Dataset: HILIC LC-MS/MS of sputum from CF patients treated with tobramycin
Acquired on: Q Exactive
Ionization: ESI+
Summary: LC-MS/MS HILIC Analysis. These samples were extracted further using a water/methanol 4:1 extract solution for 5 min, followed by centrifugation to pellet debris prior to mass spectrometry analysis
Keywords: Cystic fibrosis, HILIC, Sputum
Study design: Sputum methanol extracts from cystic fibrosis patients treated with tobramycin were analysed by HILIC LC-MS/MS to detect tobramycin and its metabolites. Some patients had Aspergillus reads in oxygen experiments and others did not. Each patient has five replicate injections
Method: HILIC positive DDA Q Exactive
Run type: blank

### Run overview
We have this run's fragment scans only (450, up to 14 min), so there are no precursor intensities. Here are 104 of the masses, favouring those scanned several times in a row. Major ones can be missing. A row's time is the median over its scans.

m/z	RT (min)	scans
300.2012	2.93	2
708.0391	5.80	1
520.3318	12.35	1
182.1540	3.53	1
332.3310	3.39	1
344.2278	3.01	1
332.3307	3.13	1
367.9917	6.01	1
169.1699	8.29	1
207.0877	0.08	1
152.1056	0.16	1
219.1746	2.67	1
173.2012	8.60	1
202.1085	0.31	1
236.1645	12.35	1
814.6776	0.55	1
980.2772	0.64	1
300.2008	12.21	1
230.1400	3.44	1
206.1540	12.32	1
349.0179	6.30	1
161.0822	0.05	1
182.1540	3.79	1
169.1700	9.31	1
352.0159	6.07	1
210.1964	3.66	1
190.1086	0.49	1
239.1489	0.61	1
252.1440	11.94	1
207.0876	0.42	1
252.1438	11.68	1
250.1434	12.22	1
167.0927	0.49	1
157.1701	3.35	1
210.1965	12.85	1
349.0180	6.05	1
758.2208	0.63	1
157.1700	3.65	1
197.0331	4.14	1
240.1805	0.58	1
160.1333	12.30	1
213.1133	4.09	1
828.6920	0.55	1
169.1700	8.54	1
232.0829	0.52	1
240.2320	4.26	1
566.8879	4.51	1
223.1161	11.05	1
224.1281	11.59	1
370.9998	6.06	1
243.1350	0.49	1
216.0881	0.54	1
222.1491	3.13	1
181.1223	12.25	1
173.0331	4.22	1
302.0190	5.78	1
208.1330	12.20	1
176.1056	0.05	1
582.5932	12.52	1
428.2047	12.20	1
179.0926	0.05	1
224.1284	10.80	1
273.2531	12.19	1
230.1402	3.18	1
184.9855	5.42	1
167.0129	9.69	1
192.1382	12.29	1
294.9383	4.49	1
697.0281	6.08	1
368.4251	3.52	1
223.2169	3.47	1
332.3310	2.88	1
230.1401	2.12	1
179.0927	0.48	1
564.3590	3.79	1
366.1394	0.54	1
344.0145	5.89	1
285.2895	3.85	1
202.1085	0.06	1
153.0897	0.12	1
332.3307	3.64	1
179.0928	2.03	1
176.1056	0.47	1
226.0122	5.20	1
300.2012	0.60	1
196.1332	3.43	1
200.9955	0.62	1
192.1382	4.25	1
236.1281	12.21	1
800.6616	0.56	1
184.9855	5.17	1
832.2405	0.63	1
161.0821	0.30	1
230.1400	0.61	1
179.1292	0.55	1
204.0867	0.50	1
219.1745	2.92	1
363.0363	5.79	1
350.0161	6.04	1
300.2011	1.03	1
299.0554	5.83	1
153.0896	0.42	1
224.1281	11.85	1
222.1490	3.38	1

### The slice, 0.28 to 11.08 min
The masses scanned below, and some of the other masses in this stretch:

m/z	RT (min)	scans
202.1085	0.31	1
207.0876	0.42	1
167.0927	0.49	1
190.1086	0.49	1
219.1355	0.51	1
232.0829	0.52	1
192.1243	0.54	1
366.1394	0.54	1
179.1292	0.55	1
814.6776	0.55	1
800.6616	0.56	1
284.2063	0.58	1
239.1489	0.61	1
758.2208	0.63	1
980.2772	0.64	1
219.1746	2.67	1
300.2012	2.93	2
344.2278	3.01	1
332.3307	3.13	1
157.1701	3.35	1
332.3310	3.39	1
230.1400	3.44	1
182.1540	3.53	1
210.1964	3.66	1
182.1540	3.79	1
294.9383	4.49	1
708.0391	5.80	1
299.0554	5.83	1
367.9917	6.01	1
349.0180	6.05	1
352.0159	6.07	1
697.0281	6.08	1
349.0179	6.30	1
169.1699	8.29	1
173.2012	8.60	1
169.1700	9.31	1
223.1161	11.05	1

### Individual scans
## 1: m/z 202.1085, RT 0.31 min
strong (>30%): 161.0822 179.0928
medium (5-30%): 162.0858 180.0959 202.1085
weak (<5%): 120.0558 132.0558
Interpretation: Composition C10H12N5+; not identified further. A better scan would help confirm this. (p = 0.97).
Assigned peaks: 161.0822 C8H9N4+ (C2H3N lost); 202.1085 precursor

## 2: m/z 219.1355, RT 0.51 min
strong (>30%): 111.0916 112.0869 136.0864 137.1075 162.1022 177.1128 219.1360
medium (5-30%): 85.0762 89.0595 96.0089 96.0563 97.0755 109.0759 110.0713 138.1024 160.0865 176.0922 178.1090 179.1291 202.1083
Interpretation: Ion C10H15N6+, likely [M+H]+ of C10H14N6; structure open. (p = 0.86).
Assigned peaks: 85.0762 C4H9N2+; 96.0563 C4H6N3+; 97.0755 C5H9N2+; 109.0759 C6H9N2+; 110.0713 C5H8N3+; 111.0916 C6H11N2+; 112.0869 C5H10N3+; 136.0864 C7H10N3+ (C3H5N3 lost); 137.1075 C8H13N2+ (C2H2N4 lost); 138.1024 C7H12N3+ (C3H3N3 lost); 160.0865 C9H10N3+ (CH5N3 lost); 162.1022 C9H12N3+ (CH3N3 lost); 176.0922 C8H10N5+ (C2H5N lost); 178.1090 C8H12N5+ (C2H3N lost); 179.1291 C9H15N4+ (CN2 lost); 202.1083 C10H12N5+ (NH3 lost); 219.1360 precursor

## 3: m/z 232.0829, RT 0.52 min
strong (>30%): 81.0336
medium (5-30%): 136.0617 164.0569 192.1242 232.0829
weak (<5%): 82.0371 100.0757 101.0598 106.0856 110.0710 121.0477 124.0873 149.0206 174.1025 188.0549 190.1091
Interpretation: Ion formula probably C10H10N5O2+. (p = 0.86).
Assigned peaks: 81.0336 C5H5O+; 136.0617 C5H6N5+ (C5H4O2 lost); 164.0569 C6H6N5O+ (C4H4O lost); 232.0829 precursor

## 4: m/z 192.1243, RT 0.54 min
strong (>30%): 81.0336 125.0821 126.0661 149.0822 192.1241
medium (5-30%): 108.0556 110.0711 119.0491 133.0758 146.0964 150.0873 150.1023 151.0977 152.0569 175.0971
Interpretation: Composition C9H14N5+; not identified further. (p = 1.00).
Assigned peaks: 108.0556 C5H6N3+ (C4H8N2 lost); 110.0711 C5H8N3+ (C4H6N2 lost); 125.0821 C5H9N4+ (C4H5N lost); 133.0758 C8H9N2+ (CH5N3 lost); 149.0822 C7H9N4+ (C2H5N lost); 150.1023 C8H12N3+ (CH2N2 lost); 151.0977 C7H11N4+ (C2H3N lost); 175.0971 C9H11N4+ (NH3 lost); 192.1241 precursor

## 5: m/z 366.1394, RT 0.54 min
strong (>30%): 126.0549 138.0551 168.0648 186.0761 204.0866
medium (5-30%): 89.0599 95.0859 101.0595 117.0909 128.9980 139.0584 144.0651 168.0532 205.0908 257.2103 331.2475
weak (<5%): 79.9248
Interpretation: Ion C14H24NO10+, likely [M+H-H2O]+ of C14H25NO11; structure open. (p = 0.96).
Assigned peaks: 89.0599 C4H9O2+; 95.0859 C7H11+; 101.0595 C5H9O2+; 117.0909 C6H13O2+; 126.0549 C6H8NO2+; 138.0551 C7H8NO2+; 144.0651 C6H10NO3+; 168.0648 C8H10NO3+; 186.0761 C8H12NO4+; 204.0866 C8H14NO5+
Structure candidates for C14H25NO11 [M+H-H2O]+, most likely first: 0.06 Glycan Lacto-N-biose, CC(=O)NC1C(O)OC(CO)C(O)C1OC1OC(CO)C(O)C(O)C1O; 0.04 Gal.beta.1-4GlcNAc, CC(=O)NC1C(O)OC(CO)C(OC2OC(CO)C(O)C(O)C2O)C1O; 0.90 not listed

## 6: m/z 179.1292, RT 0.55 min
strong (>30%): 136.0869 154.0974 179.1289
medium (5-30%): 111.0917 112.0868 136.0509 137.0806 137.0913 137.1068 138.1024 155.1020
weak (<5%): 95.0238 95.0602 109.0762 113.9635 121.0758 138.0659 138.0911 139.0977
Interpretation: Ion C9H15N4+, likely [M+H]+ of C9H14N4; structure open. (p = 0.95).
Assigned peaks: 95.0602 C5H7N2+ (C4H8N2 lost); 111.0917 C6H11N2+ (C3H4N2 lost); 112.0868 C5H10N3+ (C4H5N lost); 136.0869 C7H10N3+ (C2H5N lost); 137.1068 C8H13N2+ (CH2N2 lost); 138.1024 C7H12N3+ (C2H3N lost); 179.1289 precursor

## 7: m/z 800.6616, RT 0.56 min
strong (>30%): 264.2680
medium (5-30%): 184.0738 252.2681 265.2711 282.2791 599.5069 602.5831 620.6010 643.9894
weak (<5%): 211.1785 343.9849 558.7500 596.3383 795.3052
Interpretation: Likely the lipid HexCer 40:1;O3 (C46H89NO9, [M+H]+). A better scan would help confirm this. (p = 0.89).
Assigned peaks: 252.2681 C17H34N+; 264.2680 C18H34N+; 282.2791 C18H36NO+

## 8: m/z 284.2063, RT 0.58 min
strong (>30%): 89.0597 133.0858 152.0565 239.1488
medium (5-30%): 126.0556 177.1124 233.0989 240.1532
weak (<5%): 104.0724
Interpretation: Ion formula probably C12H30NO6+. (p = 0.58).
Assigned peaks: 89.0597 C4H9O2+; 133.0858 C6H13O3+; 239.1488 C10H23O6+ (C2H7N lost)
Structure candidates for C12H26O6 [M+NH4]+, most likely first: 0.26 3,6,9,12,15-Pentaoxaheptadecan-1-ol, CCOCCOCCOCCOCCOCCO; 0.74 not listed

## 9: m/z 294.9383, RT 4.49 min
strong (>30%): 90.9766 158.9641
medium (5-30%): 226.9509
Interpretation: Reads as salt cluster ion. (p = 0.80)

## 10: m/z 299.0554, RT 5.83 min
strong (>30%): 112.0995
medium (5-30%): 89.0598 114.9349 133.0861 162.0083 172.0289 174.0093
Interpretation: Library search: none. No confident formula. Small ions: 133.0861 C6H13O3+, 89.0598 C4H9O2+.

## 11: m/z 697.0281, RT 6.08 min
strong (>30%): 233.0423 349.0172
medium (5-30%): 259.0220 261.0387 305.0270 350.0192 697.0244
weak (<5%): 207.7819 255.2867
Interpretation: The ion at 349.0172 would be the monomer if this is a proton-bound dimer. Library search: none. Tentative formulas, best first: C28H18NaO20+ 0.76. If right, neutral C28H18O20, [M+Na]+. Under C28H18NaO20+: fragments: 349.0172 C13H10NaO10+, 305.0270 C12H10NaO8+, 261.0387 C13H9O6+, 259.0220 C11H8NaO6+.

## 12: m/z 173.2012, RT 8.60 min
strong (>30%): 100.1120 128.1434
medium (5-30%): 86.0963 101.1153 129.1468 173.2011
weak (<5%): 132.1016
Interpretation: Ion C10H25N2+, likely [M+H]+ of C10H24N2; structure open. (p = 0.97). Class: Organonitrogen compounds.
Assigned peaks: 86.0963 C5H12N+ (C5H13N lost); 100.1120 C6H14N+ (C4H11N lost); 128.1434 C8H18N+ (C2H7N lost); 173.2011 precursor
Structure candidates for C10H24N2 [M+H]+, most likely first: 0.14 1-N,1-N,3-N-triethylbutane-1,3-diamine, CCNC(C)CCN(CC)CC; 0.86 not listed

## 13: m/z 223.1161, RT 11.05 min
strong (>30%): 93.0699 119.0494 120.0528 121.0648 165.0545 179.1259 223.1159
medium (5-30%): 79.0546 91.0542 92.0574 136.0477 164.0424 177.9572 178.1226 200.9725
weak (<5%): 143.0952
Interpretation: Composition C12H16NO3+; not identified further. The selected precursor is its M+1 isotope peak. (p = 0.94)

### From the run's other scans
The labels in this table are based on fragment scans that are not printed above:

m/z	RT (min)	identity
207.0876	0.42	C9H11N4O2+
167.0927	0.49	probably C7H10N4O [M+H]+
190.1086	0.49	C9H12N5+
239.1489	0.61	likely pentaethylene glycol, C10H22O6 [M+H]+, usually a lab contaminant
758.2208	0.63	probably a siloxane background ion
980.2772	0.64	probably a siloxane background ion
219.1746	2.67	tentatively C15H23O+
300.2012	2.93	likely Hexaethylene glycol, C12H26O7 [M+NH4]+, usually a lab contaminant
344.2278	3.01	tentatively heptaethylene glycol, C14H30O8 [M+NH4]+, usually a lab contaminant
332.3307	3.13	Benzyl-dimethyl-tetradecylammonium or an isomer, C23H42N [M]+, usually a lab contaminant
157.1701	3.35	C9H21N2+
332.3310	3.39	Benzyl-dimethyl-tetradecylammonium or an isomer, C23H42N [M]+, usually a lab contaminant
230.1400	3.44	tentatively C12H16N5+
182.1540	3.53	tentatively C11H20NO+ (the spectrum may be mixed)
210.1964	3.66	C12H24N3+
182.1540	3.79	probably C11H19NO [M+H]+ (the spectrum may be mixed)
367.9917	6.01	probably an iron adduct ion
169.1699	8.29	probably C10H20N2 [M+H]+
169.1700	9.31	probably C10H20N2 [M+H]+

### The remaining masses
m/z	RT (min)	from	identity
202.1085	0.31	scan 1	probably C10H12N5+
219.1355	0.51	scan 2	probably C10H14N6 [M+H]+
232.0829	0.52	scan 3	tentatively C10H10N5O2+
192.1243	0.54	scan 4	C9H14N5+
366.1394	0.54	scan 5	probably C14H25NO11 [M+H-H2O]+
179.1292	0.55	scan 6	probably C9H14N4 [M+H]+
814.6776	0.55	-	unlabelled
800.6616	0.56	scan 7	likely HexCer 40:1;O3, C46H89NO9 [M+H]+
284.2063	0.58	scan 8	tentatively C12H30NO6+
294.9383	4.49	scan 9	probably a salt cluster ion
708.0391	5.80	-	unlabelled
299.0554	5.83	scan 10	unlabelled
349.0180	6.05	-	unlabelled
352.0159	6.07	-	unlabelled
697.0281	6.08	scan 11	unlabelled
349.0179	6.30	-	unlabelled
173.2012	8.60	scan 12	probably C10H24N2 [M+H]+
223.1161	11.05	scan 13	perhaps an isotope peak of C12H16NO3+